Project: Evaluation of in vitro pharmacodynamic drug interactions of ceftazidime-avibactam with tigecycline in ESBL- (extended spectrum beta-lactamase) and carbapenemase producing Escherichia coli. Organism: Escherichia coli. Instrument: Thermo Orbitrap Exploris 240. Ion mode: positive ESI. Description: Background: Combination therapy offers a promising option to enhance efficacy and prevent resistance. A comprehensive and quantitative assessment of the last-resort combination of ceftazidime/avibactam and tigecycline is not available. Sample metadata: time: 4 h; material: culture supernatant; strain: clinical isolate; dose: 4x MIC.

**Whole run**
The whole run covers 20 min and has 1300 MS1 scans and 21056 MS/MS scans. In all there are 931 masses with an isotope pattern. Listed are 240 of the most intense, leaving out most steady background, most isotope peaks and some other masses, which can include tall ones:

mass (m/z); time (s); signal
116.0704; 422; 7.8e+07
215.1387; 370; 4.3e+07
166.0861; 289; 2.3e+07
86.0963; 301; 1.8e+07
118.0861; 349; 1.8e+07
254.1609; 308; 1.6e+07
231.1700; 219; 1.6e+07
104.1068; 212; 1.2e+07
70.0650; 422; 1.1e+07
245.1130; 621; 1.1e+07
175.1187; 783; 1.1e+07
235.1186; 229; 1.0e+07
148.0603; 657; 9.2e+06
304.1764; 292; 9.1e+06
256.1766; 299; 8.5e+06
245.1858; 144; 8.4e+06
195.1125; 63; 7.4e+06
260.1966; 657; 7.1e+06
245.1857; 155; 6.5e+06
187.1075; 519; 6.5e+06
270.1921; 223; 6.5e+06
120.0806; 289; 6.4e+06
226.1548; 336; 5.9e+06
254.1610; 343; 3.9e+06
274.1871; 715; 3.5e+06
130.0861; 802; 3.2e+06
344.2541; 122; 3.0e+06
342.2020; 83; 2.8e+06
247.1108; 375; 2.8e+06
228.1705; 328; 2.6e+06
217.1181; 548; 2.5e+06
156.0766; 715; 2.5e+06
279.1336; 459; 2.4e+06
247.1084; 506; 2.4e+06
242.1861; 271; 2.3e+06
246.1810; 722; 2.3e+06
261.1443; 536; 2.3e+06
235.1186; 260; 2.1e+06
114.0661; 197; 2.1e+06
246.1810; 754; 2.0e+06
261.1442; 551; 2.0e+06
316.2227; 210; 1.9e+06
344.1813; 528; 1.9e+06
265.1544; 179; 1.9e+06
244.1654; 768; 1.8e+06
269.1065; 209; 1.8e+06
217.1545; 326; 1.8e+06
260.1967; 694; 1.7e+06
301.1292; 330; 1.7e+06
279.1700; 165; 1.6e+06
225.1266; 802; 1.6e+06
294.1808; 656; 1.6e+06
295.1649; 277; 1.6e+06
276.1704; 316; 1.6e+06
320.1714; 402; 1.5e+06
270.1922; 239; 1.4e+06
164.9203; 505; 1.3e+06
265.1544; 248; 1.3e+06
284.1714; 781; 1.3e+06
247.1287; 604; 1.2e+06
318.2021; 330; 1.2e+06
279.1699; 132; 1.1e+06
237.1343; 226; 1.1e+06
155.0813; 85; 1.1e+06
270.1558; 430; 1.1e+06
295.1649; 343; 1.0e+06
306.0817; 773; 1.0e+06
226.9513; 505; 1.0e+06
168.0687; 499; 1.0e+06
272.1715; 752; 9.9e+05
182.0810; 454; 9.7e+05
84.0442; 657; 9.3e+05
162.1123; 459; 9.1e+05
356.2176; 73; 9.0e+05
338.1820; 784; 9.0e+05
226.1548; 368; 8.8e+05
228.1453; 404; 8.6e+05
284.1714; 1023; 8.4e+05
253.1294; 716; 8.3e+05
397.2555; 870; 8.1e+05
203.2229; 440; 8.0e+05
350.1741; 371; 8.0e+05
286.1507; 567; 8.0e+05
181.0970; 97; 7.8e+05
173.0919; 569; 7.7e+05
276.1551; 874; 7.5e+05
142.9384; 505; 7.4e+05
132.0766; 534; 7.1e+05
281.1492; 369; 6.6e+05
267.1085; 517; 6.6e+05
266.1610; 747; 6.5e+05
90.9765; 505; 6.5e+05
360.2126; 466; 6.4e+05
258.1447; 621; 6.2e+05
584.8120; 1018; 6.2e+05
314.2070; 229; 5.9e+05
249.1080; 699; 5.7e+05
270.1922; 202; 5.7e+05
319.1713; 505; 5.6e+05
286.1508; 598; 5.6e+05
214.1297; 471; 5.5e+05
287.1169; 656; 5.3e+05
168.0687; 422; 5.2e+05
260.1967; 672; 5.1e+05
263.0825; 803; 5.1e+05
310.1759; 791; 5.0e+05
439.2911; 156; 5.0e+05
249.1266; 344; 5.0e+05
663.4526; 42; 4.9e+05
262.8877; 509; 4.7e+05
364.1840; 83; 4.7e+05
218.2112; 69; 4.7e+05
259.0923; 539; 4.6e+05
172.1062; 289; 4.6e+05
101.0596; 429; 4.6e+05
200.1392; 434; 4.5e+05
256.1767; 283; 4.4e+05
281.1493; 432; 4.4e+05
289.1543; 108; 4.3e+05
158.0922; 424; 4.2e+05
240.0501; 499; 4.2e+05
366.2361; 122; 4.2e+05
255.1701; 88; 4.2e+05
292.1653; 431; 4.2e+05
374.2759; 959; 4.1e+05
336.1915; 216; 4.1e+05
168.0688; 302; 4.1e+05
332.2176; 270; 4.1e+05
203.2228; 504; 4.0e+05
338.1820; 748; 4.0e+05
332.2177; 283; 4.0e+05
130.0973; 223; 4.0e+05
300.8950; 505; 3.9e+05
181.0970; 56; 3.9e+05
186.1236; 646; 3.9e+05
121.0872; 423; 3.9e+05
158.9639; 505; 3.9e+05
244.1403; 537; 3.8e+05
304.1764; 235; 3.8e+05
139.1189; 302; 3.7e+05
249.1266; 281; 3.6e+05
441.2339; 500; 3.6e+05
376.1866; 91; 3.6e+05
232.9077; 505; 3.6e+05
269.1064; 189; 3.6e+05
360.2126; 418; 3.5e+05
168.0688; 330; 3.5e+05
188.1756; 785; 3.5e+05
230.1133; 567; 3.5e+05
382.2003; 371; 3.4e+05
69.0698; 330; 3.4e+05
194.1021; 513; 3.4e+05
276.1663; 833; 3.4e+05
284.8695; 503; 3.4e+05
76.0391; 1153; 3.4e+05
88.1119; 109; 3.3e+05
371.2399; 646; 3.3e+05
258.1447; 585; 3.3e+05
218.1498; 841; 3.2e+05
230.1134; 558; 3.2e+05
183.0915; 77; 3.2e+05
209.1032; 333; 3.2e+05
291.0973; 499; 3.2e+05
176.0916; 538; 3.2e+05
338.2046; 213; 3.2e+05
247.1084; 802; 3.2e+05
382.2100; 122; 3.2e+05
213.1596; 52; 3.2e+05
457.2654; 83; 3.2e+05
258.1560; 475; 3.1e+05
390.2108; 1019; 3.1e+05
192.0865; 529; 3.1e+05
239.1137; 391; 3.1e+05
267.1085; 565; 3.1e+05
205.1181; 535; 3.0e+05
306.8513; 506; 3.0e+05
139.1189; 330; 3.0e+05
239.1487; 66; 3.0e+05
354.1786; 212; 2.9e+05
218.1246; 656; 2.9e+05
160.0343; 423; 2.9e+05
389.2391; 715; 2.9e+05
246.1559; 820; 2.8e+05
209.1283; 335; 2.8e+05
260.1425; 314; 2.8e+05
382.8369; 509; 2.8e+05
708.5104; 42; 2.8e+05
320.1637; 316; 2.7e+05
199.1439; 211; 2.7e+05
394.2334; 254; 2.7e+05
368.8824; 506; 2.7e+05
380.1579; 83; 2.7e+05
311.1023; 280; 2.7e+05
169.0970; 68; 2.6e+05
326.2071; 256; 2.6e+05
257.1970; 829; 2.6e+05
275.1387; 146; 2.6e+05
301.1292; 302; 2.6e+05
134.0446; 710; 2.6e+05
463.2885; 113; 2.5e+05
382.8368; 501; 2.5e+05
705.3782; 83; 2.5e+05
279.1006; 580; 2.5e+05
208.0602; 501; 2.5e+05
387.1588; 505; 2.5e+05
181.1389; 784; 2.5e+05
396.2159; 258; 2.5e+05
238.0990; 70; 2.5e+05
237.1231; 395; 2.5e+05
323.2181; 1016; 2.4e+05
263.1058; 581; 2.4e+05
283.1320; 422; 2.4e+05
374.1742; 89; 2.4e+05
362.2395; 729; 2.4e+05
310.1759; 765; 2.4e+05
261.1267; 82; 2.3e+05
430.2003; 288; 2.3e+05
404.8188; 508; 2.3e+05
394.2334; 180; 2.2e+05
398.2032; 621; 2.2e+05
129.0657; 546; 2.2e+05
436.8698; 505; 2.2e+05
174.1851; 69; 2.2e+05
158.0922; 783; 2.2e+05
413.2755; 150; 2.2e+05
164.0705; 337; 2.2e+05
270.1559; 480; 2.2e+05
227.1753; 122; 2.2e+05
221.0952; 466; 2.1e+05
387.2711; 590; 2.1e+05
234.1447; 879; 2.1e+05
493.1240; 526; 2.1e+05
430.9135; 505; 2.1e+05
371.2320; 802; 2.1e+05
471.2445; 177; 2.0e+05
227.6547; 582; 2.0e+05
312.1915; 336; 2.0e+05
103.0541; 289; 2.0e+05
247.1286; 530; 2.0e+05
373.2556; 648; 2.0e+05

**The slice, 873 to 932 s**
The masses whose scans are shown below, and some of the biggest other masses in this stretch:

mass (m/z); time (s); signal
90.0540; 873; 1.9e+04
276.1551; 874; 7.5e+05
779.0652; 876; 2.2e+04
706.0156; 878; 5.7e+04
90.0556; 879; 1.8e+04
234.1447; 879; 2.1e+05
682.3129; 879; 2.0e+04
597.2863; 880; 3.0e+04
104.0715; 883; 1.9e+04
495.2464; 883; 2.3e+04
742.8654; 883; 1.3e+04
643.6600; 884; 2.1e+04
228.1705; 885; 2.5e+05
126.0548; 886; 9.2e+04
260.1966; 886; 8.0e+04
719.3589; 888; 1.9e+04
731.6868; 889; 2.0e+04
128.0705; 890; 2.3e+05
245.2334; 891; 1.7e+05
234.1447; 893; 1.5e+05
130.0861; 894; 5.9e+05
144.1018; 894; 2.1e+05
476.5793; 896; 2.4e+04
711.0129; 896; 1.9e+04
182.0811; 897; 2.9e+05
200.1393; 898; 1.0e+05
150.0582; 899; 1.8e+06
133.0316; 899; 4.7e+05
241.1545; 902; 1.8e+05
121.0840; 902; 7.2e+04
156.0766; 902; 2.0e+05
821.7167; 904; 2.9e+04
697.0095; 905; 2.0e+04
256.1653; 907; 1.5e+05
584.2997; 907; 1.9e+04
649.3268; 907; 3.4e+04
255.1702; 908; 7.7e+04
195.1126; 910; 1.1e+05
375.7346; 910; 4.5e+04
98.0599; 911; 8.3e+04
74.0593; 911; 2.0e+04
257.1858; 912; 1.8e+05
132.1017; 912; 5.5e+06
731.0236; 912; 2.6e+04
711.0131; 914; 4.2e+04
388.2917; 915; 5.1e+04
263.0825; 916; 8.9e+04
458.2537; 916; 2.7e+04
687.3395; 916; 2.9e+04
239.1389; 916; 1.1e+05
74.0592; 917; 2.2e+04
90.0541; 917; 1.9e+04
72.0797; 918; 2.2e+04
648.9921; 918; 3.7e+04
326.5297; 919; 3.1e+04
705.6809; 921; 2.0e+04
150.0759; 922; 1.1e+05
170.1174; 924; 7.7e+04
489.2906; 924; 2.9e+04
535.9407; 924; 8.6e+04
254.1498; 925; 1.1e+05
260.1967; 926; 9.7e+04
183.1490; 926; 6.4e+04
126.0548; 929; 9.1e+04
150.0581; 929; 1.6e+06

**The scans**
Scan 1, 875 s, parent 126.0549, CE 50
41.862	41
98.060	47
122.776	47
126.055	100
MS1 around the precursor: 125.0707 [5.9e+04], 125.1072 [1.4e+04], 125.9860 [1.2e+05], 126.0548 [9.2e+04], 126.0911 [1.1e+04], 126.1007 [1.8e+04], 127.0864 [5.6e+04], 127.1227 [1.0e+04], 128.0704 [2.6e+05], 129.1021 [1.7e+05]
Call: Composition C6H8NO2+; not identified further. May be an in-source fragment. The spectrum may be mixed.

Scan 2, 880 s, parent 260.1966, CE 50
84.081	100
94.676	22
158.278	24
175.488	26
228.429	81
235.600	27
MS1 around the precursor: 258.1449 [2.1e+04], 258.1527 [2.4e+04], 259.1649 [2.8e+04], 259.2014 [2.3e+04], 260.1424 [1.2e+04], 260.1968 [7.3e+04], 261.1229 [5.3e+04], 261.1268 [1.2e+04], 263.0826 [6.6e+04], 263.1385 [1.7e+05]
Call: Composition C12H26N3O3+; not identified further. This scan alone may not settle the call. Much of the strong signal is not assigned to this ion.

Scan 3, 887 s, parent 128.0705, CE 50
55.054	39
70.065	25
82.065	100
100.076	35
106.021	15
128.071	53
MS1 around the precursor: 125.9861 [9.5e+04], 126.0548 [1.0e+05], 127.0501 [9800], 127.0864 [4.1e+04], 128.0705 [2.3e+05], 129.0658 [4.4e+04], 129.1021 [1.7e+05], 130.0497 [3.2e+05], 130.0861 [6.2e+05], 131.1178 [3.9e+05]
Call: Ion C6H10NO2+, likely [M+H]+ of C6H9NO2; structure open.
Peak assignments:
- m/z 55.054 C4H7+ (C2H3NO2 lost)
- m/z 70.065 C4H8N+ (C2H2O2 lost)
- m/z 82.065 C5H8N+ (CH2O2 lost)
- m/z 100.076 C5H10NO+ (CO lost)
- m/z 128.071 C6H10NO2+ precursor

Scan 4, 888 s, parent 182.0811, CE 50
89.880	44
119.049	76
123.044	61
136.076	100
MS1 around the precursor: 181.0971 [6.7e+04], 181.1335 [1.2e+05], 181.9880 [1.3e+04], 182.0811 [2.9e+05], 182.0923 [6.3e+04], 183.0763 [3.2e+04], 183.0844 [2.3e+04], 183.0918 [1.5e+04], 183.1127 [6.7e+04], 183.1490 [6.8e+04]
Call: Ion C9H12NO3+, likely [M+H]+ of C9H11NO3; structure open.
Peak assignments:
- m/z 119.049 C8H7O+ (CH5NO2 lost)
- m/z 123.044 C7H7O2+ (C2H5NO lost)
- m/z 136.076 C8H10NO+ (CH2O2 lost)

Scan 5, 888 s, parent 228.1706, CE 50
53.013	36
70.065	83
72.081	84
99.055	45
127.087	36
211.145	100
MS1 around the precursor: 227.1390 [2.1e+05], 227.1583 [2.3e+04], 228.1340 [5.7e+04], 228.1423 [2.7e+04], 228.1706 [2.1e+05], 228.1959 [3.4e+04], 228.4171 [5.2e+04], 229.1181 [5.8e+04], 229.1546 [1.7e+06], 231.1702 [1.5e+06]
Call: Ion C11H22N3O2+, likely [M+H]+ of C11H21N3O2; structure open.
Peak assignments:
- m/z 53.013 C2HN2+ (C9H21NO2 lost)
- m/z 70.065 C4H8N+ (C7H14N2O2 lost)
- m/z 72.081 C4H10N+ (C7H12N2O2 lost)
- m/z 99.055 C4H7N2O+ (C7H15NO lost)
- m/z 127.087 C6H11N2O+ (C5H11NO lost)
- m/z 211.145 C11H19N2O2+ (NH3 lost)

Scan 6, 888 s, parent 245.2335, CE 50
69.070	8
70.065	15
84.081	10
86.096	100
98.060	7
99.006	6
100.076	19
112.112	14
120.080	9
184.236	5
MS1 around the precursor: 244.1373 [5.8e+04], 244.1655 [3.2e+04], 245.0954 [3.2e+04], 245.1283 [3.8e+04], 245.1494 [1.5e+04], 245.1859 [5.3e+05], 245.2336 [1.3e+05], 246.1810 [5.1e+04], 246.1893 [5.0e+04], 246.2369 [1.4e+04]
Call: Ranked ion formulas (unconfirmed): C12H29N4O+, score 0.78. Top candidate: [M+H]+ of C12H28N4O. If C12H29N4O+: assigned product ions: 120.080 C8H10N+, 112.112 C7H14N+, 100.076 C5H10NO+, 98.060 C5H8NO+, 86.096 C5H12N+, 84.081 C5H10N+, 70.065 C4H8N+, 69.070 C5H9+. The spectrum may be mixed.

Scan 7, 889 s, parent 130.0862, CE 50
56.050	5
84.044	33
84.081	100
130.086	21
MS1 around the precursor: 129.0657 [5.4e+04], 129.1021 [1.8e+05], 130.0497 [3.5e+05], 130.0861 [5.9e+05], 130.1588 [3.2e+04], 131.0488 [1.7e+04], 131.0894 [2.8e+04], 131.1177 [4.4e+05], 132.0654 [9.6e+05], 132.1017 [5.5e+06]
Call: [M+H]+ of C6H11NO2; best candidate, uncertain: Pipecolic acid, O=C(O)C1CCCCN1. Likely class: Carboxylic acids and derivatives.
Candidates for C6H11NO2 [M+H]+, with the chance of each:
- Pipecolic acid, O=C(O)C1CCCCN1 (0.70)
- none of these (0.30)
Peak assignments:
- m/z 56.050 C3H6N+ (C3H6O2 lost)
- m/z 84.044 C4H6NO+ (C2H6O lost)
- m/z 84.081 C5H10N+ (CH2O2 lost)
- m/z 130.086 C6H12NO2+ precursor

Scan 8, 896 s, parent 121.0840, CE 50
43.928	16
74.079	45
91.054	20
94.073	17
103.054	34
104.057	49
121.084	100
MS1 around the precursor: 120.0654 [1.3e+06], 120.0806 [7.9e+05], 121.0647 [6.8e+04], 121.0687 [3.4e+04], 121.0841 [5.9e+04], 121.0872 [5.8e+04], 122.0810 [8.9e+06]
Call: Composition C8H10N+; not identified further. What was isolated is the M+1 isotope of that ion. The spectrum may be mixed.

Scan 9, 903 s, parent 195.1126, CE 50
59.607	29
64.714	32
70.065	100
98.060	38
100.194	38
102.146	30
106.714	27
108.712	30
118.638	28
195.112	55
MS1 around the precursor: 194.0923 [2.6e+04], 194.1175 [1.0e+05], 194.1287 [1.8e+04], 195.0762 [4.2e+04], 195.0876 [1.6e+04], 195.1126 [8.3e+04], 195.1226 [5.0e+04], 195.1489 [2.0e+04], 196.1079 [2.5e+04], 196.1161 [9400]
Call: Tentatively O=C1C2CCCN2C(=O)C2CCCN12 or a related isomer (C10H14N2O2, [M+H]+). Much of the strong signal is not assigned to this ion. The spectrum may be mixed.

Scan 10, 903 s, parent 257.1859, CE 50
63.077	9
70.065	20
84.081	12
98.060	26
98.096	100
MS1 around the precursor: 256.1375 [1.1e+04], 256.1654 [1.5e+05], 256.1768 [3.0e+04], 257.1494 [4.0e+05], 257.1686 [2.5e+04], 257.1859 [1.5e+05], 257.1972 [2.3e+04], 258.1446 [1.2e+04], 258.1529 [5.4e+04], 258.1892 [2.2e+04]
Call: Composition C13H25N2O3+; not identified further.
Peak assignments:
- m/z 70.065 C4H8N+ (C9H17NO3 lost)
- m/z 84.081 C5H10N+ (C8H15NO3 lost)
- m/z 98.060 C5H8NO+ (C8H17NO2 lost)
- m/z 98.096 C6H12N+ (C7H13NO3 lost)

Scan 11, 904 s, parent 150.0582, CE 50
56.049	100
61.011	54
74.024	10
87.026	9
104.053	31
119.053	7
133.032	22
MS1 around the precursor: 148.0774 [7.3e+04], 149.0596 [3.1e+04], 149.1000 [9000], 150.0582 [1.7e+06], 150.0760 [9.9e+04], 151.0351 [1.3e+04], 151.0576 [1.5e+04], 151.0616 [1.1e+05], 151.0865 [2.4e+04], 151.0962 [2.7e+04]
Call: Neutral formula C5H11NO2S ([M+H]+); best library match Methionine, SMILES C(CSC)C(N)C(=O)O.
Peak assignments:
- m/z 56.049 C3H6N+ (C2H6O2S lost)
- m/z 61.011 C2H5S+ (C3H7NO2 lost)
- m/z 74.024 C2H4NO2+ (C3H8S lost)
- m/z 87.026 C4H7S+ (CH5NO2 lost)
- m/z 104.053 C4H10NS+ (CH2O2 lost)
- m/z 133.032 C5H9O2S+ (NH3 lost)

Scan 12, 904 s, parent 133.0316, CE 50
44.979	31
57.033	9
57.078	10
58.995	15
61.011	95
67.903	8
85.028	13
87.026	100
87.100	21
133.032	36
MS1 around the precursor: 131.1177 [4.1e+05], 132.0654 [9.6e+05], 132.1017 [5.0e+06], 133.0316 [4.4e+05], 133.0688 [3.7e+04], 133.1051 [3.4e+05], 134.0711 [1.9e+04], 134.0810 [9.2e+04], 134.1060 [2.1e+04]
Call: Composition C5H9O2S+; not identified further.
Peak assignments:
- m/z 44.979 CHS+ (C4H8O2 lost)
- m/z 57.033 C3H5O+ (C2H4OS lost)
- m/z 58.995 C2H3S+ (C3H6O2 lost)
- m/z 61.011 C2H5S+ (C3H4O2 lost)
- m/z 85.028 C4H5O2+ (CH4S lost)
- m/z 87.026 C4H7S+ (CH2O2 lost)
- m/z 133.032 C5H9O2S+ precursor

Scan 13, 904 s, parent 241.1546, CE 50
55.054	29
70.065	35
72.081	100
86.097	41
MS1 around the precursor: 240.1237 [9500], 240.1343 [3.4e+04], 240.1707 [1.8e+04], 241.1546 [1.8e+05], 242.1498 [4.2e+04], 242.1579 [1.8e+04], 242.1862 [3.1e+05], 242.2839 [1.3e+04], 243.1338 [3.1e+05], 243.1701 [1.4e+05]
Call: Composition C12H21N2O3+; not identified further.
Peak assignments:
- m/z 55.054 C4H7+ (C8H14N2O3 lost)
- m/z 70.065 C4H8N+ (C8H13NO3 lost)
- m/z 72.081 C4H10N+ (C8H11NO3 lost)
- m/z 86.097 C5H12N+ (C7H9NO3 lost)

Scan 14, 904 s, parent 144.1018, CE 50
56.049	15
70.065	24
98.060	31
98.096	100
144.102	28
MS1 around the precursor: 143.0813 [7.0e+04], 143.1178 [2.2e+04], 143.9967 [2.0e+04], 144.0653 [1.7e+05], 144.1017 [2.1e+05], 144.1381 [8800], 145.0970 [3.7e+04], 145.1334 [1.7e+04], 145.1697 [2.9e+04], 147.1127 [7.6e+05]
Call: Composition C7H14NO2+; not identified further.
Peak assignments:
- m/z 56.049 C3H6N+ (C4H8O2 lost)
- m/z 70.065 C4H8N+ (C3H6O2 lost)
- m/z 98.060 C5H8NO+ (C2H6O lost)
- m/z 98.096 C6H12N+ (CH2O2 lost)
- m/z 144.102 C7H14NO2+ precursor

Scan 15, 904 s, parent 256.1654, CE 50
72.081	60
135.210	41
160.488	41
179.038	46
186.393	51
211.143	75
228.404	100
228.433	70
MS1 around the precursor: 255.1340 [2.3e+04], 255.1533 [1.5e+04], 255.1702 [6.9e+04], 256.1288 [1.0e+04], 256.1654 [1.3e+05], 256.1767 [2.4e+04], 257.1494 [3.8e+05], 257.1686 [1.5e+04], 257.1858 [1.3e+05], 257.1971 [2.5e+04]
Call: Composition C12H22N3O3+; not identified further. This scan alone may not settle the call. Much of the strong signal is not assigned to this ion.

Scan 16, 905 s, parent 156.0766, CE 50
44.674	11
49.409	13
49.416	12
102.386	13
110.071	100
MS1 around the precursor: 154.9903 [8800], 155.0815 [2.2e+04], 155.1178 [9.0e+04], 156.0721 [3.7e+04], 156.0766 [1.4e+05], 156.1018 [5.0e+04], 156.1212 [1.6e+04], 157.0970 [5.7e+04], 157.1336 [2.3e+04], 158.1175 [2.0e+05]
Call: [M+H]+ of C6H9N3O2, probably histidine, NC(Cc1c[nH]cn1)C(=O)O. This scan alone may not settle the call.
Candidates for C6H9N3O2 [M+H]+, with the chance of each:
- histidine, NC(Cc1c[nH]cn1)C(=O)O (0.84)
- none of these (0.16)
Peak assignments:
- m/z 110.071 C5H8N3+ histidine immonium

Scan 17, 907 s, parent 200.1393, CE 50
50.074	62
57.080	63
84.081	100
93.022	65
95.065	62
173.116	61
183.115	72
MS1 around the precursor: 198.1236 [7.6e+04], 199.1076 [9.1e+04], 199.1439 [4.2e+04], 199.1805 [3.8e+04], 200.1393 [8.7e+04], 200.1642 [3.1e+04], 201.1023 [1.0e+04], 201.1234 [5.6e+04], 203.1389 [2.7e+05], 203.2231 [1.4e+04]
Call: Composition C9H18N3O2+; not identified further. This scan alone may not settle the call.

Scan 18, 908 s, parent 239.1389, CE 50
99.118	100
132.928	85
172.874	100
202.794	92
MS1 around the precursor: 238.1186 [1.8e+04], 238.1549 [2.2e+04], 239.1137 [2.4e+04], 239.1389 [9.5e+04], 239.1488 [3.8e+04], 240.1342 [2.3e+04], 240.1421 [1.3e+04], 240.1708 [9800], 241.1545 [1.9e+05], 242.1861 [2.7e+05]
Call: Best ion formula, uncertain: C12H19N2O3+. Another ion of the same compound would help confirm this. Much of the strong signal is not assigned to this ion.

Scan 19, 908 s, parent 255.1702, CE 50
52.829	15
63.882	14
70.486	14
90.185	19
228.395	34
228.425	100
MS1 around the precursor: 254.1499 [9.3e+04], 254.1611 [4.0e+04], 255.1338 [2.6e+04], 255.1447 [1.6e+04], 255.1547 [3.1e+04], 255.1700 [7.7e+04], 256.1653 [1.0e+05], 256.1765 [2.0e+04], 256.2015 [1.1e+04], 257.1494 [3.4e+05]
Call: Best ion formula, uncertain: C13H23N2O3+. This scan alone may not settle the call. Much of the strong signal is not assigned to this ion.

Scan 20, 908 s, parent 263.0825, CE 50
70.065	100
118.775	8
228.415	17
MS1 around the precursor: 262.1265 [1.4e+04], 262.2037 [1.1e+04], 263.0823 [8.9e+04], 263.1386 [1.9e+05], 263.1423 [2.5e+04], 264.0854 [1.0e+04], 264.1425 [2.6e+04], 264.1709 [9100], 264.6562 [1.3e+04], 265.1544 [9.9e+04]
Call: Composition C8H20KN2O3S+; not identified further. Another ion of the same compound would help confirm this. The spectrum may be mixed.
Peak assignments:
- m/z 70.065 C4H8N+

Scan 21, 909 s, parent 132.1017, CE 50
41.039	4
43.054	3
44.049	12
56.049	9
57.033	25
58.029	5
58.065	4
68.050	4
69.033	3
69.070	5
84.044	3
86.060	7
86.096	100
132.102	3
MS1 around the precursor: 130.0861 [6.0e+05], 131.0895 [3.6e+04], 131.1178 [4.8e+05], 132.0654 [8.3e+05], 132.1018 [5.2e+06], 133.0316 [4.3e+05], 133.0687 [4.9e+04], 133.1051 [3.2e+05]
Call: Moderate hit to Leucine, CC(C)CC(N)C(=O)O; C6H13NO2 as [M+H]+. The formula is firmer than the structure.
Peak assignments:
- m/z 41.039 C3H5+ (C3H9NO2 lost)
- m/z 43.054 C3H7+ (C3H7NO2 lost)
- m/z 44.049 C2H6N+ (C4H8O2 lost)
- m/z 69.070 C5H9+ (CH5NO2 lost)
- m/z 86.096 C5H12N+ (CH2O2 lost)
- m/z 132.102 C6H14NO2+ precursor

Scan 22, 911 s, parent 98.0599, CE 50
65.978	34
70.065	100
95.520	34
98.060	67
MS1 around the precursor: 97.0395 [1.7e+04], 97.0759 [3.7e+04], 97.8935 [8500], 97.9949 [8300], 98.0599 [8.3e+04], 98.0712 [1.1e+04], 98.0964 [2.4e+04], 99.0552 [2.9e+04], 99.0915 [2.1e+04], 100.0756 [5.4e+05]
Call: Composition C5H8NO+; not identified further. This scan alone may not settle the call.
Candidates for C5H9NO2 [M+H-H2O]+, with the chance of each:
- 4-iminopentanoic acid, CC(=N)CCC(=O)O (0.11)
- none of these (0.89)
Peak assignments:
- m/z 70.065 C4H8N+ (CO lost)
- m/z 98.060 C5H8NO+ precursor

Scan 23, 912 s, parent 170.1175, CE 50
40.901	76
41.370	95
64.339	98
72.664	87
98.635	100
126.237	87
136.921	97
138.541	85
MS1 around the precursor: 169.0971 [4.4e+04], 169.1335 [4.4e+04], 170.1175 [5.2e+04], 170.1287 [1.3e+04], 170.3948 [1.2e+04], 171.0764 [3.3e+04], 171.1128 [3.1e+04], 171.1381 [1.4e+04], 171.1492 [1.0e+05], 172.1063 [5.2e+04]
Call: Composition C9H16NO2+; not identified further. This scan alone may not settle the call. Much of the strong signal is not assigned to this ion.

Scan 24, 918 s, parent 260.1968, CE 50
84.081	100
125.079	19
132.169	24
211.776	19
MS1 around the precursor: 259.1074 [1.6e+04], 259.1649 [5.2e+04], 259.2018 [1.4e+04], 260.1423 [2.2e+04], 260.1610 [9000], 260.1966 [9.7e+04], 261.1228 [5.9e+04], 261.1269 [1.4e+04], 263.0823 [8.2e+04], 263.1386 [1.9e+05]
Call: Ion C12H26N3O3+, likely [M+H]+ of C12H25N3O3; structure open. This scan alone may not settle the call.
Peak assignments:
- m/z 84.081 C5H10N+ (C7H16N2O3 lost)

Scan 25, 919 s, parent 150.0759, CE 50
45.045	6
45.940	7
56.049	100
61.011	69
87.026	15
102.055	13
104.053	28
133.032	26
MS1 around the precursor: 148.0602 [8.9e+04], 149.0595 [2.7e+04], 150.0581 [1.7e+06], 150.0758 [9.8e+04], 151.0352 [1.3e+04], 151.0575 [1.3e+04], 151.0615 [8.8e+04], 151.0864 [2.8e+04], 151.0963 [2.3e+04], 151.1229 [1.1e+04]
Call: Ion C5H12NO4+, likely [M+H]+ of C5H11NO4; structure open. Much of the strong signal is not assigned to this ion. The spectrum may be mixed.

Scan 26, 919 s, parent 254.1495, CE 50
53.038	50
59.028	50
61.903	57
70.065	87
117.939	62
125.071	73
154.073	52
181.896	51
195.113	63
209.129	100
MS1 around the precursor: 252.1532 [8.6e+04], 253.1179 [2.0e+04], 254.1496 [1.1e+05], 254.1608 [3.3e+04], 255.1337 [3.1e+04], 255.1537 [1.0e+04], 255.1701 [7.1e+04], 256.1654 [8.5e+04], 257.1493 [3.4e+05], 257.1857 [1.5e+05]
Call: Best ion formula, uncertain: C12H20N3O3+. This scan alone may not settle the call.
Peak assignments:
- m/z 53.038 C4H5+
- m/z 70.065 C4H8N+ (C8H12N2O3 lost)
- m/z 125.071 C6H9N2O+ (C6H11NO2 lost)
- m/z 154.073 C7H10N2O2+•
- m/z 195.113 C10H15N2O2+ (C2H5NO lost)
- m/z 209.129 C11H17N2O2+ (CH3NO lost)

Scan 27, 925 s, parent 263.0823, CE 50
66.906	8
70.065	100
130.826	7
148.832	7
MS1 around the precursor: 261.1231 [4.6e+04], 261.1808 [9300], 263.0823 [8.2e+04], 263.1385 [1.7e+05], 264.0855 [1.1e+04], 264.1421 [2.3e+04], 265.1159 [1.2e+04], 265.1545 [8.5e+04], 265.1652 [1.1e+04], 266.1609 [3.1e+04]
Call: Composition C8H20KN2O3S+; not identified further. Another ion of the same compound would help confirm this.
Peak assignments:
- m/z 70.065 C4H8N+

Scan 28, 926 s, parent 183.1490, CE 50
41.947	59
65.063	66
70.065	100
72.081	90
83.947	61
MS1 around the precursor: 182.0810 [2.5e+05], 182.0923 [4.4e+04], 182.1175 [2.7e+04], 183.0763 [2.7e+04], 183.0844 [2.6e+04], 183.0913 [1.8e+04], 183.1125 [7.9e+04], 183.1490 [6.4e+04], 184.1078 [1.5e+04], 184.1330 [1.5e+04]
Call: Ion C10H19N2O+, likely [M+H]+ of C10H18N2O; structure open. Likely class: Carboxylic acids and derivatives. The spectrum may be mixed.
Peak assignments:
- m/z 70.065 C4H8N+ (C6H11NO lost)
- m/z 72.081 C4H10N+ (C6H9NO lost)

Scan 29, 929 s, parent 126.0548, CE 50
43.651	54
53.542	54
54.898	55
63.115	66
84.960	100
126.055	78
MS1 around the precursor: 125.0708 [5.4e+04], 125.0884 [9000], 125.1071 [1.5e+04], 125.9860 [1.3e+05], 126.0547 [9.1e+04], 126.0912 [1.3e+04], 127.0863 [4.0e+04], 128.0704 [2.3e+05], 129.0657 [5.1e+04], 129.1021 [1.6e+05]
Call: Composition C6H8NO2+; not identified further. This scan alone may not settle the call. Much of the strong signal is not assigned to this ion. The spectrum may be mixed.

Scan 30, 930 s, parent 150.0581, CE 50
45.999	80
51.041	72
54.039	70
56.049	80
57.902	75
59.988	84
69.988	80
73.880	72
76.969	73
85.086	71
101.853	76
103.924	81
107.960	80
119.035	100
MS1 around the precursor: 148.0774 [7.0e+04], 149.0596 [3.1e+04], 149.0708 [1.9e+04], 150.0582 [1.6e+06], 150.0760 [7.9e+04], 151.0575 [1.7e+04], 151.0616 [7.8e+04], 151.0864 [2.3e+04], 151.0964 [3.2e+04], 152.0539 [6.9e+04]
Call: Best ion formula, uncertain: C5H12NO2S+. Much of the strong signal is not assigned to this ion.

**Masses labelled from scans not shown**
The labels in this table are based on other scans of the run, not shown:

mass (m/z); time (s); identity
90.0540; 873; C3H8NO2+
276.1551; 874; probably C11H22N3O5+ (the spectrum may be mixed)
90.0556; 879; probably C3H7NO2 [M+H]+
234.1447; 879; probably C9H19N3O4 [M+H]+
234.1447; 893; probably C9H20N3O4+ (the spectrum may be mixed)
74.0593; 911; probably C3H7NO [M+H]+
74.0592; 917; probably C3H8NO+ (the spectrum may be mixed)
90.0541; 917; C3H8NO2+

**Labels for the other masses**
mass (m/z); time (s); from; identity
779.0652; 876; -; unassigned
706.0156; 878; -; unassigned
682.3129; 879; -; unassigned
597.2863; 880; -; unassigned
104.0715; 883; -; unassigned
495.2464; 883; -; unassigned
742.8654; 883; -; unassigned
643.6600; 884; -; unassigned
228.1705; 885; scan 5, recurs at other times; probably C11H21N3O2 [M+H]+ (perhaps background, or a peak's tail)
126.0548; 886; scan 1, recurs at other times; probably C6H8NO2+ (the spectrum may be mixed) (perhaps background, or a peak's tail)
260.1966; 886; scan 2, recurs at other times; probably C12H26N3O3+ (the spectrum may be mixed) (perhaps background, or a peak's tail)
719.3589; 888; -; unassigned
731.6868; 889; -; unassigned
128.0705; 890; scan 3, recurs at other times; probably C6H9NO2 [M+H]+ (perhaps background, or a peak's tail)
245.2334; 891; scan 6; unassigned
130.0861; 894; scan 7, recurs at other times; tentatively Pipecolic acid, C6H11NO2 [M+H]+ (perhaps background, or a peak's tail)
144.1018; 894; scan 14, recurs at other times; C7H14NO2+ (perhaps background, or a peak's tail)
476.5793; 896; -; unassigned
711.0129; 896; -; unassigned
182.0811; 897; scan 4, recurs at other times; probably C9H11NO3 [M+H]+ (perhaps background, or a peak's tail)
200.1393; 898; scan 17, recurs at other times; probably C9H18N3O2+ (perhaps background, or a peak's tail)
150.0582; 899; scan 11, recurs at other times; putatively Methionine, C5H11NO2S [M+H]+ (perhaps background, or a peak's tail)
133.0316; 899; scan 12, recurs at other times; C5H9O2S+ (perhaps background, or a peak's tail)
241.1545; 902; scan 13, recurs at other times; C12H21N2O3+ (perhaps background, or a peak's tail)
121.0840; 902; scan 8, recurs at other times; perhaps an isotope peak of C8H10N+ (perhaps background, or a peak's tail)
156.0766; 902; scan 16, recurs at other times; likely histidine, C6H9N3O2 [M+H]+ (perhaps background, or a peak's tail)
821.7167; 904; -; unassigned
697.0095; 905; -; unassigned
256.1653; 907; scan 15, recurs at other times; probably C12H22N3O3+ (the spectrum may be mixed) (perhaps background, or a peak's tail)
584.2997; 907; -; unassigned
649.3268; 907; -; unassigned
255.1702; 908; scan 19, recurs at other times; tentatively C13H23N2O3+ (the spectrum may be mixed) (perhaps background, or a peak's tail)
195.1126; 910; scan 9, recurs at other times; tentatively O=C1C2CCCN2C(=O)C2CCCN12 or an isomer, C10H14N2O2 [M+H]+ (the spectrum may be mixed) (perhaps background, or a peak's tail)
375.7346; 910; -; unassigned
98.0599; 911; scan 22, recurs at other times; probably C5H8NO+ (perhaps background, or a peak's tail)
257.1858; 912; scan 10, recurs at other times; C13H25N2O3+ (perhaps background, or a peak's tail)
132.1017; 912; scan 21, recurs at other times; tentatively Leucine or an isomer, C6H13NO2 [M+H]+ (perhaps background, or a peak's tail)
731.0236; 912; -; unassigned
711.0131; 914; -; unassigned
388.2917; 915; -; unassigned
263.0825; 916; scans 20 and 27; probably C8H20KN2O3S+ (the spectrum may be mixed)
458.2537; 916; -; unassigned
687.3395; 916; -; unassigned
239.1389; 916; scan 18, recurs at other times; tentatively C12H19N2O3+ (the spectrum may be mixed) (perhaps background, or a peak's tail)
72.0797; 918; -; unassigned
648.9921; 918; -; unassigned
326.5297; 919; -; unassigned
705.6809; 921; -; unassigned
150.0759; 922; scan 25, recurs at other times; probably C5H11NO4 [M+H]+ (the spectrum may be mixed) (perhaps background, or a peak's tail)
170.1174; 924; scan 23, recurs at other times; probably C9H16NO2+ (the spectrum may be mixed) (perhaps background, or a peak's tail)
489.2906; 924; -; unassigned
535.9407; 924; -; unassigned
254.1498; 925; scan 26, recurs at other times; tentatively C12H20N3O3+ (perhaps background, or a peak's tail)
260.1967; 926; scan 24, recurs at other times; probably C12H25N3O3 [M+H]+ (perhaps background, or a peak's tail)
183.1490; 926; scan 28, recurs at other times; probably C10H18N2O [M+H]+ (the spectrum may be mixed) (perhaps background, or a peak's tail)
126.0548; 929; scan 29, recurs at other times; probably C6H8NO2+ (the spectrum may be mixed) (perhaps background, or a peak's tail)
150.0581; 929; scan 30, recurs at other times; tentatively C5H12NO2S+ (the spectrum may be mixed) (perhaps background, or a peak's tail)